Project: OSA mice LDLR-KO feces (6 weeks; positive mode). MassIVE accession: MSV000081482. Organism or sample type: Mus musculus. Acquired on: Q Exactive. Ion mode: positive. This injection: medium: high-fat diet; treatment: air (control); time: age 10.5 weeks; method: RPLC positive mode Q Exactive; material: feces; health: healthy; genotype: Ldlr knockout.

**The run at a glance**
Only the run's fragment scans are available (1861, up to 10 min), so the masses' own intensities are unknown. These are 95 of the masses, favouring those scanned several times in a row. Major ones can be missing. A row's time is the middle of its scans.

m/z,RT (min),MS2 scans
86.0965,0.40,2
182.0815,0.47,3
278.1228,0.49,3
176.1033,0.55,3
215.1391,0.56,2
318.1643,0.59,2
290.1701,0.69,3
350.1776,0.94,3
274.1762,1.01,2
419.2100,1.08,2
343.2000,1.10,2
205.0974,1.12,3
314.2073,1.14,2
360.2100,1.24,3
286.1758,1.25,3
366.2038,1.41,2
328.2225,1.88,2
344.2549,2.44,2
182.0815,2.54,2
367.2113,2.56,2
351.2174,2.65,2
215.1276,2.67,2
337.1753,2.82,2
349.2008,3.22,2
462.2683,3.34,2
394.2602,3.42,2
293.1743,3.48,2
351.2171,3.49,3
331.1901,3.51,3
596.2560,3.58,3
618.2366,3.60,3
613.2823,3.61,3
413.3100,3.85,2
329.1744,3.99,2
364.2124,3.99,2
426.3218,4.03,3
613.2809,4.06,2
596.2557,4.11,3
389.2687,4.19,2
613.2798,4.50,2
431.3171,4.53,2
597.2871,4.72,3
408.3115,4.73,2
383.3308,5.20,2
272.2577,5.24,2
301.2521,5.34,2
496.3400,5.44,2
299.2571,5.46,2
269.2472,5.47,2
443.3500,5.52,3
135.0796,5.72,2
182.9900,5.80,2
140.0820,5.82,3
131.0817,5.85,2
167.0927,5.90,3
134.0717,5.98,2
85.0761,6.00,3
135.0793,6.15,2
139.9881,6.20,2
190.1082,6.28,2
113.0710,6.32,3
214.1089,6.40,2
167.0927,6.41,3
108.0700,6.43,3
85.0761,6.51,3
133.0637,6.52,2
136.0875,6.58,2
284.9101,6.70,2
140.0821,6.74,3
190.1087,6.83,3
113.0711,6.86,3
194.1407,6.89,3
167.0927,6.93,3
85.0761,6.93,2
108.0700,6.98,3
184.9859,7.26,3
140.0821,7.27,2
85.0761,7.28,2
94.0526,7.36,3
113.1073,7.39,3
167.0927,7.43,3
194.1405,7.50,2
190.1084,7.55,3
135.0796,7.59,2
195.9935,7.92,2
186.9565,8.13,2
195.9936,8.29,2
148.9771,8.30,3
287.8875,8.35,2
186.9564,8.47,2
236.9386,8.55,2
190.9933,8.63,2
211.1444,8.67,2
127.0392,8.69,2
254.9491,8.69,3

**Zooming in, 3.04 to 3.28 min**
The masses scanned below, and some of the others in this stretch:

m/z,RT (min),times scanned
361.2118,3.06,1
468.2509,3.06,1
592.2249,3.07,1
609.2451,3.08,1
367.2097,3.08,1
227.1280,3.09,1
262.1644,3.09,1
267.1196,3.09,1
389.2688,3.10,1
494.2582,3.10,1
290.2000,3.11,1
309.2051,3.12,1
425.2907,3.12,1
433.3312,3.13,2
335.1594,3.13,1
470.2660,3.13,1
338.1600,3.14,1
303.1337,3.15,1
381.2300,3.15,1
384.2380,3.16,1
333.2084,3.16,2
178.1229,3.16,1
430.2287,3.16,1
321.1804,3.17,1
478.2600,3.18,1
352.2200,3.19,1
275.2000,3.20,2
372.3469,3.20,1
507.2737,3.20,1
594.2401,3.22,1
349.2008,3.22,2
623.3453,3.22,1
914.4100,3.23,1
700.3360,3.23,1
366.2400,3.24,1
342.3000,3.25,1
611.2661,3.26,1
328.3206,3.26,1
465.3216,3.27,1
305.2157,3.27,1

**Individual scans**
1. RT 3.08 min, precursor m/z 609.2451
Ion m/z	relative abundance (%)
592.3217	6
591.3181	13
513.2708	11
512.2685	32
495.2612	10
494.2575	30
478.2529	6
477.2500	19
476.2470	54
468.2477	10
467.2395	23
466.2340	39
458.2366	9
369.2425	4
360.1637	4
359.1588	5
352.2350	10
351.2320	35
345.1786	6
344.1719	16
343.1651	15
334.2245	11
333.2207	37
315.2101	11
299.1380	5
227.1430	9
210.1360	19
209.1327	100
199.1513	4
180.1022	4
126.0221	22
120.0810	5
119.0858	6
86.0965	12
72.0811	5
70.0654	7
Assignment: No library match. No confident formula. Fragments with one fitting formula: 120.0810 C8H10N+, 119.0858 C9H11+, 86.0965 C5H12N+, 70.0654 C4H8N+.

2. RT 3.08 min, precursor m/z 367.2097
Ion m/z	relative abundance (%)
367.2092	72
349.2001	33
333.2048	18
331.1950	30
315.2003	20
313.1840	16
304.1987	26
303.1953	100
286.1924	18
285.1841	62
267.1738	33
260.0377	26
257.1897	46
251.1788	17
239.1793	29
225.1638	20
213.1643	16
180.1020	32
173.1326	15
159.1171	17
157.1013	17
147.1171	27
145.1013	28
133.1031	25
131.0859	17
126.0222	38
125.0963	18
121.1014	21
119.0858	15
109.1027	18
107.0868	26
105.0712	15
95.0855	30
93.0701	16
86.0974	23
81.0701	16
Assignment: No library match. No confident formula. Mass differences fit H2O to 349.2001, CH2O2 + H2O to 303.1953. Fragments with one fitting formula: 173.1326 C13H17+, 159.1171 C12H15+, 157.1013 C12H13+, 147.1171 C11H15+, 145.1013 C11H13+, 131.0859 C10H11+, 121.1014 C9H13+, 119.0858 C9H11+, 95.0855 C7H11+, 93.0701 C7H9+, 86.0974 C5H12N+, 81.0701 C6H9+.

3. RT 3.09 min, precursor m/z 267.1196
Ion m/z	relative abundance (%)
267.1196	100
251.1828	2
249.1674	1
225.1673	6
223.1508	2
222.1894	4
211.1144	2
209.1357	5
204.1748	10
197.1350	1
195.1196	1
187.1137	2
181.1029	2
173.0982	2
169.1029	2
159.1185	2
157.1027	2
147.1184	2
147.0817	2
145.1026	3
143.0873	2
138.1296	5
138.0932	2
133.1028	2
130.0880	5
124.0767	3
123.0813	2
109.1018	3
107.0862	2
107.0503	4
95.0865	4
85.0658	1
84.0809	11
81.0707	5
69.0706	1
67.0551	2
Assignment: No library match. No confident formula. Fragments with one fitting formula: 123.0813 C8H11O+, 109.1018 C8H13+, 107.0862 C8H11+, 95.0865 C7H11+, 85.0658 C5H9O+, 81.0707 C6H9+, 69.0706 C5H9+, 67.0551 C5H7+.

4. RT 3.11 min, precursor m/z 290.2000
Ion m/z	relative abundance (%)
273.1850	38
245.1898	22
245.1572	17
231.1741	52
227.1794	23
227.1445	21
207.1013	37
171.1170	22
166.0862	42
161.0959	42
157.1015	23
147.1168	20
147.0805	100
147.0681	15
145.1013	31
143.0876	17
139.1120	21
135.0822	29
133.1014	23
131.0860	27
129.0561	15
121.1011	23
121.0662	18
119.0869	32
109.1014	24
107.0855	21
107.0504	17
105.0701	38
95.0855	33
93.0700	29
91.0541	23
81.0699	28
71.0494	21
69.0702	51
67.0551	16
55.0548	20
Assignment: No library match. No confident formula. Fragments with one fitting formula: 109.1014 C8H13+, 95.0855 C7H11+, 81.0699 C6H9+, 69.0702 C5H9+, 67.0551 C5H7+, 55.0548 C4H7+.

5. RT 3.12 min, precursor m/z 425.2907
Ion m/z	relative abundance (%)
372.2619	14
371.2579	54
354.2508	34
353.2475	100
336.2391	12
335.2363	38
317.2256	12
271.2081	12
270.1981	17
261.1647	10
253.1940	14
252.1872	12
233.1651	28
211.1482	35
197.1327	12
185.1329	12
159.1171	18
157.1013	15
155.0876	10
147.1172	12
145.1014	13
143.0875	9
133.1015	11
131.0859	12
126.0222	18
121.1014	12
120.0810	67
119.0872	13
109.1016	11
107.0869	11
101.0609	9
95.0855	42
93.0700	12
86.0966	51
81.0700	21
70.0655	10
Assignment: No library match. No confident formula. Mass differences fit 3 H2O to 371.2579. Fragments with one fitting formula: 159.1171 C12H15+, 157.1013 C12H13+, 147.1172 C11H15+, 145.1014 C11H13+, 133.1015 C10H13+, 131.0859 C10H11+, 121.1014 C9H13+, 120.0810 C8H10N+, 109.1016 C8H13+, 101.0609 C5H9O2+, 95.0855 C7H11+, 93.0700 C7H9+, 86.0966 C5H12N+, 81.0700 C6H9+, 70.0655 C4H8N+.

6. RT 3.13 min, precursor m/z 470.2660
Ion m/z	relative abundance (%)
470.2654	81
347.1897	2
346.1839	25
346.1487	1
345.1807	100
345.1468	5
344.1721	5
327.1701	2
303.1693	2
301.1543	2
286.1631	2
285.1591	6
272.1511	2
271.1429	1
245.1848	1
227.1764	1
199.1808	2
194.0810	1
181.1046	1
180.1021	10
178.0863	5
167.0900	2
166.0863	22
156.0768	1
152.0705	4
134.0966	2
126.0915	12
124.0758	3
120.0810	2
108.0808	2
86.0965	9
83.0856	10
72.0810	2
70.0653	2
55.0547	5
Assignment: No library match. No confident formula. Fragments with one fitting formula: 86.0965 C5H12N+, 83.0856 C6H11+, 55.0547 C4H7+.

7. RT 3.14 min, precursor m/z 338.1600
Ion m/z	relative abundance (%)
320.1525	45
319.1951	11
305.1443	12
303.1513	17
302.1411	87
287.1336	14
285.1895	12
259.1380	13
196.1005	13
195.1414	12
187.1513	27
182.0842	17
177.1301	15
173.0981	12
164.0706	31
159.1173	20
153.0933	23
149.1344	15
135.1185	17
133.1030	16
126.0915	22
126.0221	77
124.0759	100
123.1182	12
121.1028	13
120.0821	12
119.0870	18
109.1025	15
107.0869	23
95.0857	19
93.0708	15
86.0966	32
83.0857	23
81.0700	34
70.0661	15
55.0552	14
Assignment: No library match. No confident formula. Fragments with one fitting formula: 159.1173 C12H15+, 95.0857 C7H11+, 93.0708 C7H9+, 86.0966 C5H12N+, 83.0857 C6H11+, 81.0700 C6H9+, 70.0661 C4H8N+, 55.0552 C4H7+.

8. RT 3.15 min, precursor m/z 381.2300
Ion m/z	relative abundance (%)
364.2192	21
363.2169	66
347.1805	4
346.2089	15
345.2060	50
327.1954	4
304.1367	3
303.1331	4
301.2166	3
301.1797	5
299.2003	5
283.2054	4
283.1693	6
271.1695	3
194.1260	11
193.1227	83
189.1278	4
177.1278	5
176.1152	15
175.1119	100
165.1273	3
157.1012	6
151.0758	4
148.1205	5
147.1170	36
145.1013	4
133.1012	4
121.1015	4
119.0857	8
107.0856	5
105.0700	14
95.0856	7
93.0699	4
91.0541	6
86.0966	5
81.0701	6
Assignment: Ion C21H33O6+, likely [M+H]+ of C21H32O6; structure open.
Peak formulas, by exact mass:
  363.2169 = C21H31O5+
  345.2060 = C21H29O4+
  327.1954 = C21H27O3+
  301.1797 = C19H25O3+
  299.2003 = C20H27O2+
  283.2054 = C20H27O+
  283.1693 = C19H23O2+
  193.1227 = C12H17O2+
  177.1278 = C12H17O+
  175.1119 = C12H15O+
  157.1012 = C12H13+
  151.0758 = C9H11O2+
  147.1170 = C11H15+
  119.0857 = C9H11+
  107.0856 = C8H11+
  105.0700 = C8H9+
  95.0856 = C7H11+
  93.0699 = C7H9+
  91.0541 = C7H7+
  81.0701 = C6H9+

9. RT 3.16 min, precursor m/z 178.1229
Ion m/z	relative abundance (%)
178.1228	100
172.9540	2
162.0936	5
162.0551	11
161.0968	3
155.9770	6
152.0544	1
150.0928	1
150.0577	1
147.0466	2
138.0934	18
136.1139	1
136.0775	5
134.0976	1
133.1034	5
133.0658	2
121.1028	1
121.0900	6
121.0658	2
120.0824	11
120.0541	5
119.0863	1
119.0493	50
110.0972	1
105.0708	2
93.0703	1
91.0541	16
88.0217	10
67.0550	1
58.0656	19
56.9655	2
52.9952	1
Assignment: Ion C11H16NO+, likely [M+H]+ of C11H15NO; structure open. This scan alone may not settle the call.
Peak formulas, by exact mass:
  178.1228 = C11H16NO+ precursor
  161.0968 = C11H13O+
  121.0658 = C8H9O+
  119.0493 = C8H7O+
  91.0541 = C7H7+
  58.0656 = C3H8N+

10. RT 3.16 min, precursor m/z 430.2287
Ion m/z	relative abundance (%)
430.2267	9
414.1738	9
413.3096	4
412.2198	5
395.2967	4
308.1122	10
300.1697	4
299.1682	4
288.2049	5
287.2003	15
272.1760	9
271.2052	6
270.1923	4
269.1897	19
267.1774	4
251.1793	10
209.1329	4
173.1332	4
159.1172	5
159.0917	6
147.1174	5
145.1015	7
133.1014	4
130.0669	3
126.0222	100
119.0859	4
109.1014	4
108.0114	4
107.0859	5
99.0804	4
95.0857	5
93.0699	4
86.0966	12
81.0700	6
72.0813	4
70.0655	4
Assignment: Ion formula probably C17H36NO11+. This spectrum alone may not be enough to confirm it. Much of the strong signal is not assigned to this ion.

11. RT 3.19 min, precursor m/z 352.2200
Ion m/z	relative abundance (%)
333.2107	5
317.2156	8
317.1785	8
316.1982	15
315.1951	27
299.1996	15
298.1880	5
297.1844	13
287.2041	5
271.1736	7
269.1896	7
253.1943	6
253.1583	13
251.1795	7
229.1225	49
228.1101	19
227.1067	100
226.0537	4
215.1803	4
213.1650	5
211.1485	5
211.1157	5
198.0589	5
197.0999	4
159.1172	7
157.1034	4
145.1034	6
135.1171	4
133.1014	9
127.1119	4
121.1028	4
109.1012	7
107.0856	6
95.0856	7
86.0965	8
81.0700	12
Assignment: Probably not a sample metabolite as such: calcium adduct ion, CaC15H38NO3S+.

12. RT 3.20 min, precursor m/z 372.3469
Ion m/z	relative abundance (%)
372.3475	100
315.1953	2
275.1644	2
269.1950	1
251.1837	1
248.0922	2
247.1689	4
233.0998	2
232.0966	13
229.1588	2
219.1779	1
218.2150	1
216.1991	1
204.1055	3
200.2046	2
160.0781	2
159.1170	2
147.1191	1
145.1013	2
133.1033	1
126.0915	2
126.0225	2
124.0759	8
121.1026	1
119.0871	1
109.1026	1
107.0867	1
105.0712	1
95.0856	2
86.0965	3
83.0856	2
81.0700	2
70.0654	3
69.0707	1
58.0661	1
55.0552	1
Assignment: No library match. No confident formula. Fragments with one fitting formula: 159.1170 C12H15+, 145.1013 C11H13+, 107.0867 C8H11+, 95.0856 C7H11+, 86.0965 C5H12N+, 83.0856 C6H11+, 81.0700 C6H9+, 70.0654 C4H8N+, 69.0707 C5H9+, 58.0661 C3H8N+, 55.0552 C4H7+.

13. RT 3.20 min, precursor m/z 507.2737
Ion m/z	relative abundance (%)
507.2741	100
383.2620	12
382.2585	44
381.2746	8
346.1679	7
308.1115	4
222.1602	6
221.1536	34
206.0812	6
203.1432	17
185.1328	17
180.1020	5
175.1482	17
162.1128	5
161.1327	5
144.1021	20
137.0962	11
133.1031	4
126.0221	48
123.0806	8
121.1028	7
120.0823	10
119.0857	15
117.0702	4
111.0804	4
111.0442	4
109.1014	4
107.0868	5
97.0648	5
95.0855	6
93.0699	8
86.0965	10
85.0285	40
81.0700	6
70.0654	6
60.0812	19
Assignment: Ion C23H43N2O8S+, likely [M+H]+ of C23H42N2O8S; structure open.
Candidates for C23H42N2O8S [M+H]+, with the chance of each:
  C[N+](C)(C)CC(CC(=O)[O-])OC(=O)CCCCCCCC=CCCCC(=O)NCCS(=O)(=O)O (in silico): 0.11
  not listed: 0.89
Peak formulas, by exact mass:
  507.2741 = C23H43N2O8S+ precursor
  382.2585 = C21H36NO5+
  381.2746 = C21H37N2O4+
  346.1679 = C16H28NO5S+
  222.1602 = C14H22O2+•
  221.1536 = C14H21O2+
  206.0812 = C11H12NO3+
  203.1432 = C14H19O+
  185.1328 = C14H17+
  180.1020 = C10H14NO2+
  175.1482 = C13H19+
  162.1128 = C7H16NO3+
  161.1327 = C12H17+
  144.1021 = C7H14NO2+
  137.0962 = C9H13O+
  126.0221 = C2H8NO3S+
  123.0806 = C8H11O+
  119.0857 = C9H11+
  117.0702 = C9H9+
  111.0804 = C7H11O+
  111.0442 = C6H7O2+
  109.1014 = C8H13+
  107.0868 = C8H11+
  97.0648 = C6H9O+
  95.0855 = C7H11+
  93.0699 = C7H9+
  86.0965 = C5H12N+
  85.0285 = C4H5O2+
  81.0700 = C6H9+
  70.0654 = C4H8N+
  60.0812 = C3H10N+

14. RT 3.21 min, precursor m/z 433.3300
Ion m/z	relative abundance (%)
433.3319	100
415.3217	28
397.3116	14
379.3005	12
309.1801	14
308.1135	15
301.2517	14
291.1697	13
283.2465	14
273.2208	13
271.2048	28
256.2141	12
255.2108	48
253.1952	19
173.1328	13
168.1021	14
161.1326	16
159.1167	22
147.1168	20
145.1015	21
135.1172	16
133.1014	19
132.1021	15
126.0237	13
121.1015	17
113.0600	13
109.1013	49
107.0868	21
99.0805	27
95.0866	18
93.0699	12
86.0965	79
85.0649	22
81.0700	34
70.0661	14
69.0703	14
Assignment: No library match. Ranked ion formulas (unconfirmed): C22H45N2O6+, score 0.09. Mass differences fit H2O to 415.3217, 3 H2O to 379.3005. Fragments with one fitting formula: 173.1328 C13H17+, 161.1326 C12H17+, 159.1167 C12H15+, 147.1168 C11H15+, 145.1015 C11H13+, 135.1172 C10H15+, 133.1014 C10H13+, 121.1015 C9H13+, 109.1013 C8H13+, 95.0866 C7H11+, 93.0699 C7H9+, 86.0965 C5H12N+, 81.0700 C6H9+, 70.0661 C4H8N+, 69.0703 C5H9+.

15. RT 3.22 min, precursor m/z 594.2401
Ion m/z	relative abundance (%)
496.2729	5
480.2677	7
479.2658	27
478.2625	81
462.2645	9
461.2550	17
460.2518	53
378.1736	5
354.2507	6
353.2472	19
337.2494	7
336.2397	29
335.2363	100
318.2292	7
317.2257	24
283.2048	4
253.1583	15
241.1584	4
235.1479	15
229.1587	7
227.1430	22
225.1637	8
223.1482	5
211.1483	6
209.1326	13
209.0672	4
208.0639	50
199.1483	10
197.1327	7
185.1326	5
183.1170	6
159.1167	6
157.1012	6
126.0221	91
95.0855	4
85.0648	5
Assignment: Ion C26H44NO10S2+, likely [M+H]+ of C26H43NO10S2; structure open. Likely class: Steroids and steroid derivatives.
Candidates for C26H43NO10S2 [M+H]+, with the chance of each:
  CC(CCC(=O)NCCS(=O)(=O)O)C1CCC2C3C(OS(=O)(=O)O)CC4CC(=O)CCC4(C)C3CC(O)C12C (in silico): 0.10
  CC(CCC(=O)NCCS(=O)(=O)O)C1CCC2C3C(=O)CC4CC(OS(=O)(=O)O)CCC4(C)C3CC(O)C12C (in silico): 0.04
  CC(CCC(=O)NCCS(=O)(=O)O)C1CCC2C3C(O)CC4CC(=O)CCC4(C)C3CC(OS(=O)(=O)O)C12C (in silico): 0.03
  not listed: 0.83
Peak formulas, by exact mass:
  496.2729 = C26H42NO6S+
  478.2625 = C22H40NO10+
  460.2518 = C22H38NO9+
  353.2472 = C24H33O2+
  335.2363 = C24H31O+
  317.2257 = C24H29+
  283.2048 = C20H27O+
  253.1583 = C18H21O+
  241.1584 = C17H21O+
  235.1479 = C18H19+
  229.1587 = C16H21O+
  227.1430 = C16H19O+
  225.1637 = C17H21+
  223.1482 = C17H19+
  211.1483 = C16H19+
  209.1326 = C16H17+
  208.0639 = C7H14NO4S+
  199.1483 = C15H19+
  197.1327 = C15H17+
  185.1326 = C14H17+
  183.1170 = C14H15+
  159.1167 = C12H15+
  157.1012 = C12H13+
  126.0221 = C2H8NO3S+
  95.0855 = C7H11+
  85.0648 = C5H9O+

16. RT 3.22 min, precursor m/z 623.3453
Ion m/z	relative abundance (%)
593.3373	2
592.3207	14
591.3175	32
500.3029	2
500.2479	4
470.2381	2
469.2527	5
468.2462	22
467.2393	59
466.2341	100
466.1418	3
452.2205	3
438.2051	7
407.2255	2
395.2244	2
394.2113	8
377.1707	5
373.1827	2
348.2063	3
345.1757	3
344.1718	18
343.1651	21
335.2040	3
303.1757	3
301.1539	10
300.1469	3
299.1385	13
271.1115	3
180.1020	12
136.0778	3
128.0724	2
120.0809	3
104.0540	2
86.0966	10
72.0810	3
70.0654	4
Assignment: Ion formula probably C34H47N4O7+.
Peak formulas, by exact mass:
  591.3175 = C33H43N4O6+
  467.2393 = C26H33N3O5+•
  466.2341 = C26H32N3O5+
  438.2051 = C24H28N3O5+
  394.2113 = C23H28N3O3+
  377.1707 = C19H25N2O6+
  344.1718 = C16H26NO7+
  343.1651 = C19H23N2O4+
  301.1539 = C17H21N2O3+
  299.1385 = C17H19N2O3+
  180.1020 = C10H14NO2+
  86.0966 = C5H12N+

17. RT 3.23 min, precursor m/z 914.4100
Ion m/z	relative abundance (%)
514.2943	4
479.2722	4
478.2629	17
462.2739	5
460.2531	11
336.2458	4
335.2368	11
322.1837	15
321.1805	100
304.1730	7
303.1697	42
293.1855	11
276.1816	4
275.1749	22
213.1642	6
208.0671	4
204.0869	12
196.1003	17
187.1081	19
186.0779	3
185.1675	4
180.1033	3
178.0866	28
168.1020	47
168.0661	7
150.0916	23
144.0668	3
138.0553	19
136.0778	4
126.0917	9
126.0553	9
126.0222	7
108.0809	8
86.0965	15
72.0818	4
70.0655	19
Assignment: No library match. No confident formula. Fragments with one fitting formula: 108.0809 C7H10N+, 86.0965 C5H12N+, 70.0655 C4H8N+.

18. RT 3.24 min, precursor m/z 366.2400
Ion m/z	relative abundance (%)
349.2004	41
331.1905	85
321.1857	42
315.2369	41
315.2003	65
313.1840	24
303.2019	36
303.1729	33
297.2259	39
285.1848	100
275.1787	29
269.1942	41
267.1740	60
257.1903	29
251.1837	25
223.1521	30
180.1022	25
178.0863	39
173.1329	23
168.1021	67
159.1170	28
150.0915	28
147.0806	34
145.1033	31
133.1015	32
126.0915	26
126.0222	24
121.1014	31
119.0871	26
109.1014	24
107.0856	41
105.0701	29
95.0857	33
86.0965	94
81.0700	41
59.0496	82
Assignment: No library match. No confident formula. Mass differences fit C3H9NO2 to 275.1787. Fragments with one fitting formula: 173.1329 C13H17+, 159.1170 C12H15+, 133.1015 C10H13+, 121.1014 C9H13+, 109.1014 C8H13+, 107.0856 C8H11+, 105.0701 C8H9+, 95.0857 C7H11+, 86.0965 C5H12N+, 81.0700 C6H9+, 59.0496 C3H7O+.

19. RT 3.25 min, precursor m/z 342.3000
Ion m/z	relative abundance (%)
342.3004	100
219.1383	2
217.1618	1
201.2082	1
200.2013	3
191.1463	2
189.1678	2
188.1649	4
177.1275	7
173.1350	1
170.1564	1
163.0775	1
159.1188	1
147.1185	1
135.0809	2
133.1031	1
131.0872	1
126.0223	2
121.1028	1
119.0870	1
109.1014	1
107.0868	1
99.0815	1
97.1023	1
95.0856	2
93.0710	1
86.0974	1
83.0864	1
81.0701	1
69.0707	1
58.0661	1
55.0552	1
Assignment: Ion formula probably C20H40NO3+.
Peak formulas, by exact mass:
  342.3004 = C20H40NO3+ precursor
  200.2013 = C12H26NO+
  188.1649 = C10H22NO2+
  177.1275 = C12H17O+
  135.0809 = C9H11O+
  109.1014 = C8H13+
  99.0815 = C6H11O+
  97.1023 = C7H13+
  95.0856 = C7H11+
  93.0710 = C7H9+
  86.0974 = C5H12N+
  83.0864 = C6H11+
  81.0701 = C6H9+
  69.0707 = C5H9+
  58.0661 = C3H8N+
  55.0552 = C4H7+

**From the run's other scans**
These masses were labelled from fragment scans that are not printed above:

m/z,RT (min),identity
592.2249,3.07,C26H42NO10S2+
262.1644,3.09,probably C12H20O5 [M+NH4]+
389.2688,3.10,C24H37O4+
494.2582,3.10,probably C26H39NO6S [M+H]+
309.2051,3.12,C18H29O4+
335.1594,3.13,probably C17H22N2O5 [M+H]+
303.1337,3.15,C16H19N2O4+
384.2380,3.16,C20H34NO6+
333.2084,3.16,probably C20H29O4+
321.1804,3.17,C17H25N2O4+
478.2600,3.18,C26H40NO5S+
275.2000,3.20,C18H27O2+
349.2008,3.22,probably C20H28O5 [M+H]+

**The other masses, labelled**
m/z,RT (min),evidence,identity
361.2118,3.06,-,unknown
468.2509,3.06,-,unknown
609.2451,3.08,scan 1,unknown
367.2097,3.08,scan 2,unknown
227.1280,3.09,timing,probably [M+H-H2O]+ of the molecule that gives 262.1644 (C12H20O5)
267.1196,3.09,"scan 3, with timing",probably [M+Na]+ of the molecule that gives 262.1644 (C12H20O5)
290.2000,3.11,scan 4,unknown
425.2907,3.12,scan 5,unknown
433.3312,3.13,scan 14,unknown
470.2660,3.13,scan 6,unknown
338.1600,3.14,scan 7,unknown
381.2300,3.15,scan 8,probably C21H32O6 [M+H]+
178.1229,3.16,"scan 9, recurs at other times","probably C11H15NO [M+H]+ (perhaps background, or a peak's tail)"
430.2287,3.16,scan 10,tentatively C17H36NO11+ (the spectrum may be mixed)
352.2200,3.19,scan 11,probably a calcium adduct ion
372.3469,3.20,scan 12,unknown
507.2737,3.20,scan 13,probably C23H42N2O8S [M+H]+
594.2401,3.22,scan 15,probably C26H43NO10S2 [M+H]+
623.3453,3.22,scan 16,tentatively C34H47N4O7+
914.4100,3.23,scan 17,unknown
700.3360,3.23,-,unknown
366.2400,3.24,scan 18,unknown
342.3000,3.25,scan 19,tentatively C20H40NO3+
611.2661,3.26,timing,probably [M+NH4]+ of the molecule that gives 594.2401 (C26H43NO10S2)
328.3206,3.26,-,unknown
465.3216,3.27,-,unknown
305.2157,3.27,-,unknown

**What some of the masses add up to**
- At 3.09 min, 3 masses probably come from one molecule, C12H20O5: 262.1644 [M+NH4]+, 267.1196 [M+Na]+ and 227.1280 [M+H-H2O]+.
- At 3.22 min, 2 masses probably come from one molecule, C26H43NO10S2: 594.2401 [M+H]+ and 611.2661 [M+NH4]+.